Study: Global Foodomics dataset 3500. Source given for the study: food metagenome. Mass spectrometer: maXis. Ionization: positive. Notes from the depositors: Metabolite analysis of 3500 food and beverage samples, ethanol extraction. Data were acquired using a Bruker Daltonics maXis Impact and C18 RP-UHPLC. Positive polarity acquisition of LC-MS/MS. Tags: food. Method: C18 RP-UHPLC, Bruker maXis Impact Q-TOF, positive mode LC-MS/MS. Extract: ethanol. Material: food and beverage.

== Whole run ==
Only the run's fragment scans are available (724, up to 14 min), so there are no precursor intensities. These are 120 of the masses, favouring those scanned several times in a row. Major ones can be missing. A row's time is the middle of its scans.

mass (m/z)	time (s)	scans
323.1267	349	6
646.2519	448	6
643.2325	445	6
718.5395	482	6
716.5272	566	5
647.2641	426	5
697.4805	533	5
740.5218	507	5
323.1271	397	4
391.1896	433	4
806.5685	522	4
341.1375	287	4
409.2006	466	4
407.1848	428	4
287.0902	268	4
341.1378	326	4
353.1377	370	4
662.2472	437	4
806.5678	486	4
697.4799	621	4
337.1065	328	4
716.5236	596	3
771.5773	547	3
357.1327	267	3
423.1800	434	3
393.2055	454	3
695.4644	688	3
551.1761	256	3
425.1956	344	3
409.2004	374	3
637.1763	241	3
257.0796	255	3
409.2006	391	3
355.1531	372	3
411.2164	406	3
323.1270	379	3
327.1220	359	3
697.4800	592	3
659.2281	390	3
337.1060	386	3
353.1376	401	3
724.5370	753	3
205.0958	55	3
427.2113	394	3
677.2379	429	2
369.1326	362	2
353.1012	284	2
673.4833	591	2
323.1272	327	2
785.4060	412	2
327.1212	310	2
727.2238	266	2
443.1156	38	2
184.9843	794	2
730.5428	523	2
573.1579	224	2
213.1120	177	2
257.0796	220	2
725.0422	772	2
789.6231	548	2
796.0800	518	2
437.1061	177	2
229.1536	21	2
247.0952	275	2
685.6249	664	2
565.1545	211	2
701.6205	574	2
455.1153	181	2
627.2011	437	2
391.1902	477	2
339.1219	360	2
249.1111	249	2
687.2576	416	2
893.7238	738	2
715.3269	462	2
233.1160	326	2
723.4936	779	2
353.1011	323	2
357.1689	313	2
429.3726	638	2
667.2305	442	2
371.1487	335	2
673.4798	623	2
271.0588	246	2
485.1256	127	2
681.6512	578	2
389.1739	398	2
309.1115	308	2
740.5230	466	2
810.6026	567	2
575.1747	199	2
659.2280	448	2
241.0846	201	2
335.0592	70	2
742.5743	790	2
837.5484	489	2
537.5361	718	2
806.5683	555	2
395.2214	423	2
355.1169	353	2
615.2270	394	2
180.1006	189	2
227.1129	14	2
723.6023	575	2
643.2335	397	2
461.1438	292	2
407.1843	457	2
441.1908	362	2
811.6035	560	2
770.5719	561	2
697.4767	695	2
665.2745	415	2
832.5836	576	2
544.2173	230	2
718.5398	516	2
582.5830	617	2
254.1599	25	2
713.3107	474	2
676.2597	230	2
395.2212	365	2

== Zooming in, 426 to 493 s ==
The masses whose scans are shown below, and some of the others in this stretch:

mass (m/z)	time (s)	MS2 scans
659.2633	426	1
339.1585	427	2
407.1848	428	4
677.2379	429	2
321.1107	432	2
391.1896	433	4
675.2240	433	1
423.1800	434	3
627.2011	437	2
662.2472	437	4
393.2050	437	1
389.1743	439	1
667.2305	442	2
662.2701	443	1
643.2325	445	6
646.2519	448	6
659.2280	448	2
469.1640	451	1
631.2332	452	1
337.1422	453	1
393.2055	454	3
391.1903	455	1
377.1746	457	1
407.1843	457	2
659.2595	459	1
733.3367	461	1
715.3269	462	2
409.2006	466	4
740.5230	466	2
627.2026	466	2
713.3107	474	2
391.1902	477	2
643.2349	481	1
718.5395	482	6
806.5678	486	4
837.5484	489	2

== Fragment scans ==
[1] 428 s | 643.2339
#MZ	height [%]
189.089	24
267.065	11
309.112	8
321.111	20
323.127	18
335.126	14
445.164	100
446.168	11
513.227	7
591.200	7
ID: Ranked ion formulas (unconfirmed): C33H39O13+ 0.17; C31H40NaO13+ 0.08.

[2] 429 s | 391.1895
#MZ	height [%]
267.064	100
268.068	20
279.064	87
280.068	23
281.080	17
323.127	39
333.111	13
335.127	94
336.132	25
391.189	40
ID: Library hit: Erysubin F; C25H26O4; [M+H]+; CC(C)=CCc1cc(-c2coc3c(CC=C(C)C)c(O)ccc3c2=O)ccc1O.
Peak assignments: 391.189 = precursor | 335.127 = C21H19O4+ loss of C4H8 | 323.127 = C20H19O4+ loss of C5H8 | 281.080 = C17H13O4+ | 279.064 = C17H11O4+ | 267.064 = C16H11O4+

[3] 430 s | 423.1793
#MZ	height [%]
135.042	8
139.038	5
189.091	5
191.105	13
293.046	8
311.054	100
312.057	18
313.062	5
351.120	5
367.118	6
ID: [M+H]+ of C25H26O6; probably 8-prenylluteone, CC(C)=CCc1c(O)c(CC=C(C)C)c2occ(-c3ccc(O)cc3O)c(=O)c2c1O or a near isomer. Likely class: Isoflavonoids.
Peak assignments: 367.118 = C21H19O6+ loss of C4H8 | 351.120 = C21H19O5+ loss of C4H8O | 311.054 = C17H11O6+ | 191.105 = C12H15O2+ | 139.038 = C7H7O3+ | 135.042 = C8H7O2+
Chance of each structure for C25H26O6 [M+H]+: 8-prenylluteone, CC(C)=CCc1c(O)c(CC=C(C)C)c2occ(-c3ccc(O)cc3O)c(=O)c2c1O: 0.25 | CC(C)=CCc1c(O)c(CC=C(C)C)c2occ(-c3ccc(O)c(O)c3)c(=O)c2c1O: 0.04 | none of these: 0.71

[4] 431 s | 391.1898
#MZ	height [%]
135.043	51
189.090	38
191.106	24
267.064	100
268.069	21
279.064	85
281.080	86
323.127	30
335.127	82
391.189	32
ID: Likely formula C25H26O4 ([M+H]+, ion C25H27O4+). A better scan would help confirm this.
Peak assignments: 391.189 = precursor | 335.127 = C21H19O4+ loss of C4H8 | 323.127 = C20H19O4+ loss of C5H8 | 281.080 = C17H13O4+ | 279.064 = C17H11O4+ | 267.064 = C16H11O4+ | 191.106 = C12H15O2+ | 189.090 = C12H13O2+ | 135.043 = C8H7O2+

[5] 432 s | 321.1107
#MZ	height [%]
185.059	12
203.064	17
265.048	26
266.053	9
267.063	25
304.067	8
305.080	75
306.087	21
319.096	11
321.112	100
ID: Likely formula C20H16O4 ([M+H]+, ion C20H17O4+).
Peak assignments: 321.112 = precursor | 305.080 = C19H13O4+ loss of CH4 | 267.063 = C16H11O4+ loss of C4H6 | 265.048 = C16H9O4+ loss of C4H8 | 185.059 = C12H9O2+
Chance of each structure for C20H16O4 [M+H]+: Anhydrotuberosin, CC1(C)C=Cc2cc3c4c(oc3cc2O1)-c1ccc(O)cc1OC4: 0.14 | CC1(C)C=Cc2c(ccc3c4c(oc23)-c2ccc(O)cc2OC4)O1 (in silico): 0.04 | none of these: 0.82

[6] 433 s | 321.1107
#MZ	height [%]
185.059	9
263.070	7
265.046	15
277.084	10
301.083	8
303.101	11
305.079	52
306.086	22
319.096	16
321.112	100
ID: Composition C20H17O4+; not identified further.
Peak assignments: 321.112 = precursor | 305.079 = C19H13O4+ loss of CH4 | 303.101 = C20H15O3+ loss of H2O | 277.084 = C18H13O3+ loss of C2H4O | 265.046 = C16H9O4+ loss of C4H8 | 263.070 = C17H11O3+ loss of C3H6O | 185.059 = C12H9O2+

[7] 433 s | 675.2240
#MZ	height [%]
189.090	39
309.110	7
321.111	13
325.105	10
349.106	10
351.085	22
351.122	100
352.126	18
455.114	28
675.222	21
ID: Ranked ion formulas (unconfirmed): C28H39N2O17+ 0.22.

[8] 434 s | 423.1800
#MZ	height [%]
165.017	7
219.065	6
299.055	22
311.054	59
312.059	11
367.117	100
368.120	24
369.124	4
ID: Likely formula C25H26O6 ([M+H]+, ion C25H27O6+).
Peak assignments: 367.117 = C21H19O6+ loss of C4H8 | 311.054 = C17H11O6+ | 299.055 = C16H11O6+ | 219.065 = C12H11O4+ | 165.017 = C8H5O4+

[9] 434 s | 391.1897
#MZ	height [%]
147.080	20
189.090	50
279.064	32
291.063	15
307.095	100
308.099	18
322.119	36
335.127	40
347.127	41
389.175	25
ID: Likely formula C25H26O4 ([M+H]+, ion C25H27O4+).
Peak assignments: 347.127 = C22H19O4+ loss of C3H8 | 335.127 = C21H19O4+ loss of C4H8 | 307.095 = C19H15O4+ loss of C6H12 | 291.063 = C18H11O4+ | 279.064 = C17H11O4+ | 189.090 = C12H13O2+ | 147.080 = C10H11O+

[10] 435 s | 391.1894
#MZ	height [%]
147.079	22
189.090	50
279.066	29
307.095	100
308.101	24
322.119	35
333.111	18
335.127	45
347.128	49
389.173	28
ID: Likely formula C25H26O4 ([M+H]+, ion C25H27O4+). Likely class: Isoflavonoids.
Peak assignments: 347.128 = C22H19O4+ loss of C3H8 | 335.127 = C21H19O4+ loss of C4H8 | 333.111 = C21H17O4+ loss of C4H10 | 307.095 = C19H15O4+ loss of C6H12 | 189.090 = C12H13O2+ | 147.079 = C10H11O+

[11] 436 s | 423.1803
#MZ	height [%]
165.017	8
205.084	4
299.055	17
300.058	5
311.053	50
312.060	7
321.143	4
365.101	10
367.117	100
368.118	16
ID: Likely formula C25H26O6 ([M+H]+, ion C25H27O6+).
Peak assignments: 367.117 = C21H19O6+ loss of C4H8 | 365.101 = C21H17O6+ loss of C4H10 | 311.053 = C17H11O6+ | 299.055 = C16H11O6+ | 165.017 = C8H5O4+

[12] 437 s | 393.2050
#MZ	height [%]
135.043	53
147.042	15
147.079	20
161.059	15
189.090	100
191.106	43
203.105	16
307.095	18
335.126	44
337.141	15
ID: Likely formula C25H28O4 ([M+H]+, ion C25H29O4+).
Peak assignments: 337.141 = C21H21O4+ loss of C4H8 | 335.126 = C21H19O4+ loss of C4H10 | 307.095 = C19H15O4+ loss of C6H14 | 203.105 = C13H15O2+ | 191.106 = C12H15O2+ | 189.090 = C12H13O2+ | 161.059 = C10H9O2+ | 147.079 = C10H11O+ | 147.042 = C9H7O2+ | 135.043 = C8H7O2+
Chance of each structure for C25H28O4 [M+H]+: Hispaglabridin A, CC(C)=CCc1c(O)ccc(C2COc3c(ccc4c3C=CC(C)(C)O4)C2)c1O: 0.11 | none of these: 0.89

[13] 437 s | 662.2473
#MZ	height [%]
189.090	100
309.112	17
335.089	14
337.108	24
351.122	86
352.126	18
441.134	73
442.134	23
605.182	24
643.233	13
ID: Ranked ion formulas (unconfirmed): C38H36N3O8+ 0.13.

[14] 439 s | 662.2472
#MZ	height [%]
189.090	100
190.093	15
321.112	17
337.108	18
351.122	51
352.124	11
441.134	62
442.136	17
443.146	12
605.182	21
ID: Ranked ion formulas (unconfirmed): C38H36N3O8+ 0.13.

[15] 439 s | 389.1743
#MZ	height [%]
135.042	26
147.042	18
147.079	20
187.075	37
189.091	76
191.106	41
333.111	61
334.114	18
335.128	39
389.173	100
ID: Tentative composition C25H25O4+.
Peak assignments: 389.173 = precursor | 333.111 = C21H17O4+ loss of C4H8 | 191.106 = C12H15O2+ | 189.091 = C12H13O2+ | 187.075 = C12H11O2+ | 147.079 = C10H11O+ | 147.042 = C9H7O2+ | 135.042 = C8H7O2+
Chance of each structure for C25H24O4 [M+H]+: C=CC(=C)Cc1cc2c(cc1O)OCC1c3ccc4c(c3OC21)C=CC(C)(C)O4: 0.32 | C=CC(=C)Cc1c(O)ccc2c1OCC1c3ccc4c(c3OC21)C=CC(C)(C)O4: 0.08 | none of these: 0.60

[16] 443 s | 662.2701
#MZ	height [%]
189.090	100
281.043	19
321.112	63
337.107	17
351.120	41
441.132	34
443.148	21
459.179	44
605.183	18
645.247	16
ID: Ranked ion formulas (unconfirmed): C35H40N3O10+ 0.21; C40H40NO8+ 0.11.

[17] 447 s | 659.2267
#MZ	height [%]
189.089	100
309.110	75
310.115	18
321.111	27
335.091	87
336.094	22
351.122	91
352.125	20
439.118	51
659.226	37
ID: Ranked ion formulas (unconfirmed): C31H40NaO14+ 0.31.

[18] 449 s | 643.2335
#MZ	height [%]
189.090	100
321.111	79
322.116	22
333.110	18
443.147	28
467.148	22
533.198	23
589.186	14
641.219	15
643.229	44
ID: Ranked ion formulas (unconfirmed): C31H40NaO13+ 0.15.

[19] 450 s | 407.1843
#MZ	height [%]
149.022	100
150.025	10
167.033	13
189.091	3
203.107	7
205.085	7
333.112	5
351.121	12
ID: Likely formula C25H26O5 ([M+H]+, ion C25H27O5+).
Peak assignments: 351.121 = C21H19O5+ loss of C4H8 | 333.112 = C21H17O4+ loss of C4H10O | 205.085 = C12H13O3+ | 167.033 = C8H7O4+ | 149.022 = C8H5O3+
Chance of each structure: CC(C)=CCc1c(O)ccc(C(=O)C=Cc2cc(O)c3c(c2)C=CC(C)(C)O3)c1O as [M+H]+: 0.19 | Paratocarpin G, CC(C)=CCc1c(O)ccc(C(=O)C=Cc2ccc3c(c2)C(O)C(C(C)(C)O)O3)c1O as [M+H-H2O]+: 0.05 | none of these: 0.76

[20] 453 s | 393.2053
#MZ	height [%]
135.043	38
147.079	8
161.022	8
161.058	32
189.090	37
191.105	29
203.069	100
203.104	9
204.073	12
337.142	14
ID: Likely formula C25H28O4 ([M+H]+, ion C25H29O4+). A better scan would help confirm this.
Peak assignments: 337.142 = C21H21O4+ loss of C4H8 | 203.104 = C13H15O2+ | 203.069 = C12H11O3+ | 191.105 = C12H15O2+ | 189.090 = C12H13O2+ | 161.058 = C10H9O2+ | 161.022 = C9H5O3+ | 147.079 = C10H11O+ | 135.043 = C8H7O2+
Chance of each structure for C25H28O4 [M+H]+: Hispaglabridin A, CC(C)=CCc1c(O)ccc(C2COc3c(ccc4c3C=CC(C)(C)O4)C2)c1O: 0.10 | none of these: 0.90

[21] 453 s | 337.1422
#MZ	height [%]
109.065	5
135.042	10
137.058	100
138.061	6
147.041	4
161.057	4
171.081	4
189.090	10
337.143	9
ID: Tentative composition C21H21O4+.
Peak assignments: 337.143 = precursor | 189.090 = C12H13O2+ | 137.058 = C8H9O2+ | 135.042 = C8H7O2+

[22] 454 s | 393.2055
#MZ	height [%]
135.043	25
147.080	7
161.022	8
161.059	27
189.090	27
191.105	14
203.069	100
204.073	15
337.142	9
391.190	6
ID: Likely formula C25H28O4 ([M+H]+, ion C25H29O4+). A better scan would help confirm this.
Peak assignments: 337.142 = C21H21O4+ loss of C4H8 | 203.069 = C12H11O3+ | 191.105 = C12H15O2+ | 189.090 = C12H13O2+ | 161.059 = C10H9O2+ | 161.022 = C9H5O3+ | 147.080 = C10H11O+ | 135.043 = C8H7O2+
Chance of each structure for C25H28O4 [M+H]+: Hispaglabridin A, CC(C)=CCc1c(O)ccc(C2COc3c(ccc4c3C=CC(C)(C)O4)C2)c1O: 0.10 | none of these: 0.90

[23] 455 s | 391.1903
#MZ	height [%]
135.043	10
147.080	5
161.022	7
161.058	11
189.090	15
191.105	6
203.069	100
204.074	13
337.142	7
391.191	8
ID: Likely formula C25H26O4 ([M+H]+, ion C25H27O4+).
Peak assignments: 391.191 = precursor | 337.142 = C21H21O4+ loss of C4H6 | 203.069 = C12H11O3+ | 191.105 = C12H15O2+ | 189.090 = C12H13O2+ | 161.058 = C10H9O2+ | 161.022 = C9H5O3+ | 147.080 = C10H11O+ | 135.043 = C8H7O2+

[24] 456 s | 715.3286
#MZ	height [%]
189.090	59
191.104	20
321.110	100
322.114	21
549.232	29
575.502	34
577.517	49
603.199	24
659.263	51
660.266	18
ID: Neutral losses: C4H8 to 659.263. Ranked ion formulas (unconfirmed): C36H52NaO13+ 0.10.

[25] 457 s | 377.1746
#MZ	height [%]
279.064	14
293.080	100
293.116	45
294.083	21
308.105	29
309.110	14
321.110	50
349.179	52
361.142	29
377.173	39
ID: Neutral losses: CO to 349.179, C4H8 to 321.110. Ranked ion formulas (unconfirmed): C24H25O4+ 0.83. Assuming C24H25O4+: fragment formulas: 361.142 C23H21O4+, 349.179 C23H25O3+, 321.110 C20H17O4+, 293.116 C19H17O3+, 293.080 C18H13O4+, 279.064 C17H11O4+.

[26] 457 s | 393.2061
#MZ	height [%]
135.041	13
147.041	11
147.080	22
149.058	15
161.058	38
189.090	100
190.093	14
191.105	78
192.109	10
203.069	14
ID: Likely formula C25H28O4 ([M+H]+, ion C25H29O4+). Likely class: Isoflavonoids.
Peak assignments: 203.069 = C12H11O3+ | 191.105 = C12H15O2+ | 189.090 = C12H13O2+ | 161.058 = C10H9O2+ | 149.058 = C9H9O2+ | 147.080 = C10H11O+ | 147.041 = C9H7O2+
Chance of each structure for C25H28O4 [M+H]+: Hispaglabridin A, CC(C)=CCc1c(O)ccc(C2COc3c(ccc4c3C=CC(C)(C)O4)C2)c1O: 0.11 | none of these: 0.89

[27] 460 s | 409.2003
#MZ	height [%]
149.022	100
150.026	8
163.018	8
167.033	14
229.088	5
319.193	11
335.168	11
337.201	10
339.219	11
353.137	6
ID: Likely formula C25H28O5 ([M+H]+, ion C25H29O5+).
Peak assignments: 353.137 = C21H21O5+ loss of C4H8 | 167.033 = C8H7O4+ | 149.022 = C8H5O3+
Chance of each structure for C25H28O5 [M+H]+: C=C(C)C(O)CCC(C)=CCc1c(O)ccc(C(=O)C=Cc2ccc(O)cc2)c1O: 0.17 | C=C(C)C(O)Cc1cc(C=CC(=O)c2ccc(O)c(CC=C(C)C)c2O)ccc1O: 0.07 | none of these: 0.76

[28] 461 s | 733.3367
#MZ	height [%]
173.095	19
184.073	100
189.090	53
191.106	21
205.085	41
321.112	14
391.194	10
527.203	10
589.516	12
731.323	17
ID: Ranked ion formulas (unconfirmed): C36H54NaO14+ 0.09.

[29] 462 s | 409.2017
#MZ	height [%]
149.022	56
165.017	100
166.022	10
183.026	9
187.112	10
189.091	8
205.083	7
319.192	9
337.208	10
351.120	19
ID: [M+H]+ of C25H28O5; best candidate, uncertain: Glycyrdione A, CC(C)=CCc1cc(C(=O)CC(=O)c2cc(CC=C(C)C)c(O)cc2O)ccc1O. Likely class: Linear 1,3-diarylpropanoids. A better scan would help confirm this.
Peak assignments: 351.120 = C21H19O5+ loss of C4H10 | 205.083 = C12H13O3+ | 183.026 = C8H7O5+ | 165.017 = C8H5O4+ | 149.022 = C8H5O3+
Chance of each structure for C25H28O5 [M+H]+: Glycyrdione A, CC(C)=CCc1cc(C(=O)CC(=O)c2cc(CC=C(C)C)c(O)cc2O)ccc1O: 0.52 | none of these: 0.48

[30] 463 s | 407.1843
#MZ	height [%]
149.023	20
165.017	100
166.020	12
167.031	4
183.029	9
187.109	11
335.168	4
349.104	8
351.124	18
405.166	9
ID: Tentative composition C25H27O5+.
Peak assignments: 349.104 = C21H17O5+ loss of C4H10 | 187.109 = C13H15O+ | 165.017 = C8H5O4+ | 149.023 = C8H5O3+
Chance of each structure for C25H26O5 [M+H]+: Euchrenone A10, CC(C)=CCc1c(O)cc(O)c2c1OC(c1ccc3c(c1)C=CC(C)(C)O3)CC2=O: 0.13 | CC(C)=CCc1c(O)cc2c(c1O)C(=O)CC(c1ccc3c(c1)C=CC(C)(C)O3)O2: 0.04 | none of these: 0.83

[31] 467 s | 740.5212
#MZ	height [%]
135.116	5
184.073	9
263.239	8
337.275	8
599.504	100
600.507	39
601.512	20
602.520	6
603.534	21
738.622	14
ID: Composition C39H76NNaO8P+; not identified further. This ion alone may not settle the call.
Peak assignments: 602.520 = C35H73NO4P+ | 601.512 = C37H70NaO4+ | 599.504 = C34H73NaO4P+ | 135.116 = C10H15+

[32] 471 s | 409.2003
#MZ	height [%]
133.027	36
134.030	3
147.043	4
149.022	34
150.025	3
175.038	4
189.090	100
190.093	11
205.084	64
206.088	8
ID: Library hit: Glycyrdione A; C25H28O5; [M+H]+; O=C(CC(=O)c1ccc(O)c(CC=C(C)C)c1)c1cc(CC=C(C)C)c(O)cc1O.
Peak assignments: 205.084 = C12H13O3+ | 189.090 = C12H13O2+ | 175.038 = C10H7O3+ | 149.022 = C8H5O3+ | 147.043 = C9H7O2+ | 133.027 = C8H5O2+

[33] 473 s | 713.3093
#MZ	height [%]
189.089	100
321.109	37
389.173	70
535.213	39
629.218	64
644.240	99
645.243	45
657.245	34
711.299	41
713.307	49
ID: Neutral losses: C4H8 to 657.245. Ranked ion formulas (unconfirmed): C36H50NaO13+ 0.09.

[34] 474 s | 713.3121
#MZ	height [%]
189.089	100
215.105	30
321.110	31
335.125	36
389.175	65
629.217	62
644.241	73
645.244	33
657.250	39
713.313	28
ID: Neutral losses: C4H8 to 657.250. Ranked ion formulas (unconfirmed): C36H50NaO13+ 0.10.

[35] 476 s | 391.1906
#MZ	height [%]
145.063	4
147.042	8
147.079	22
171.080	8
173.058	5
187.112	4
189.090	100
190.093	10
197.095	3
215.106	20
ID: Likely formula C25H26O4 ([M+H]+, ion C25H27O4+). Likely class: Isoflavonoids.
Peak assignments: 215.106 = C14H15O2+ | 189.090 = C12H13O2+ | 173.058 = C11H9O2+ | 171.080 = C12H11O+ | 147.079 = C10H11O+ | 147.042 = C9H7O2+ | 145.063 = C10H9O+
Chance of each structure for C25H26O4 [M+H]+: Hispaglabridin B, CC1(C)C=Cc2c(ccc(C3COc4c(ccc5c4C=CC(C)(C)O5)C3)c2O)O1: 0.28 | CC1(C)C=Cc2c(ccc3c2OCC(c2ccc(O)c4c2OC(C)(C)C=C4)C3)O1: 0.06 | CC(C)=CCc1c(O)ccc2c1OC1c3ccc4c(c3OCC21)C=CC(C)(C)O4: 0.03 | none of these: 0.63

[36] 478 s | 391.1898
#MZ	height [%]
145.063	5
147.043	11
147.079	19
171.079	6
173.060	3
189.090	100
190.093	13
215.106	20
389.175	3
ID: Likely formula C25H26O4 ([M+H]+, ion C25H27O4+). Likely class: Isoflavonoids.
Peak assignments: 215.106 = C14H15O2+ | 189.090 = C12H13O2+ | 171.079 = C12H11O+ | 147.079 = C10H11O+ | 147.043 = C9H7O2+ | 145.063 = C10H9O+
Chance of each structure for C25H26O4 [M+H]+: Hispaglabridin B, CC1(C)C=Cc2c(ccc(C3COc4c(ccc5c4C=CC(C)(C)O5)C3)c2O)O1: 0.28 | CC1(C)C=Cc2c(ccc3c2OCC(c2ccc(O)c4c2OC(C)(C)C=C4)C3)O1: 0.06 | CC(C)=CCc1c(O)ccc2c1OC1c3ccc4c(c3OCC21)C=CC(C)(C)O4: 0.03 | none of these: 0.63

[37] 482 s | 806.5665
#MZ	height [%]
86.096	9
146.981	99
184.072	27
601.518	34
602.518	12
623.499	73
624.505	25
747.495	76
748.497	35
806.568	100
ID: Tentative composition C44H82NNaO8P+. Likely class: Glycerophospholipids.
Peak assignments: 806.568 = precursor | 601.518 = C39H69O4+ | 146.981 = C2H5NaO4P+ | 86.096 = C5H12N+

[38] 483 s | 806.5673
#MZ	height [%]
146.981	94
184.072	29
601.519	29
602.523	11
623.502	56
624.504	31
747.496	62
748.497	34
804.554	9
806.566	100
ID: Tentative composition C44H82NNaO8P+.
Peak assignments: 806.566 = precursor | 623.502 = C41H67O4+ | 601.519 = C39H69O4+ | 146.981 = C2H5NaO4P+

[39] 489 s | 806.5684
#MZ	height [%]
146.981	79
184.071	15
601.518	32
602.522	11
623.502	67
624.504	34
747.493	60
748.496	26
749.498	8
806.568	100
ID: Tentative composition C44H82NNaO8P+. Likely class: Glycerophospholipids.
Peak assignments: 747.493 = C41H73NaO8P+ loss of C3H9N | 623.502 = C41H67O4+ | 601.518 = C39H69O4+ | 146.981 = C2H5NaO4P+

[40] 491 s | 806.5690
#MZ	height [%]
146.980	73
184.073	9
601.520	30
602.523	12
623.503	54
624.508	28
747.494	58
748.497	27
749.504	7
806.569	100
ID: Neutral losses: C3H9N to 747.494. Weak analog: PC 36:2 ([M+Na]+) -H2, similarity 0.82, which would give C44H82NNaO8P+.

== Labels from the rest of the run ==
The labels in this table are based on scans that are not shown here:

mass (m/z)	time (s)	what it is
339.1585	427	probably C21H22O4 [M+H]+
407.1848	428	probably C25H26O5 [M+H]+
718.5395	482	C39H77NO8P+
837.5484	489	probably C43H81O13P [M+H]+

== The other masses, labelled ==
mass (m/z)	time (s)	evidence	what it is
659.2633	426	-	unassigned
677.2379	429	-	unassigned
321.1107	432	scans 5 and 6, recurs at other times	probably C20H16O4 [M+H]+ (perhaps background, or a peak's tail)
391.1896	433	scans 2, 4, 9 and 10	putatively Erysubin F, C25H26O4 [M+H]+
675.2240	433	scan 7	unassigned
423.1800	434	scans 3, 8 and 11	likely 8-prenylluteone or an isomer, C25H26O6 [M+H]+
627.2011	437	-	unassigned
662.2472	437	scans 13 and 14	unassigned
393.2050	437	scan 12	probably C25H28O4 [M+H]+
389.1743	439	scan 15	tentatively C25H25O4+
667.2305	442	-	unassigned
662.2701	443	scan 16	unassigned
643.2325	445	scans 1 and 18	unassigned
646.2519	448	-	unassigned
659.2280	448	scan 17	unassigned
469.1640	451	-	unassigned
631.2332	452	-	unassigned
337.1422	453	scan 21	tentatively C21H21O4+
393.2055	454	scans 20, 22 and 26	probably C25H28O4 [M+H]+
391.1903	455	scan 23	probably C25H26O4 [M+H]+
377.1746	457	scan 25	unassigned
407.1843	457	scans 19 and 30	probably C25H26O5 [M+H]+
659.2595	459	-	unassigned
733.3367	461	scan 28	unassigned
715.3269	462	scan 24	unassigned
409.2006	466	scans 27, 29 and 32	putatively Glycyrdione A, C25H28O5 [M+H]+
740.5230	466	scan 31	probably C39H76NNaO8P+
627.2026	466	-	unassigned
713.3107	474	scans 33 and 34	unassigned
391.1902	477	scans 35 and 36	probably C25H26O4 [M+H]+
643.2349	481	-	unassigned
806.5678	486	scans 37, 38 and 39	tentatively C44H82NNaO8P+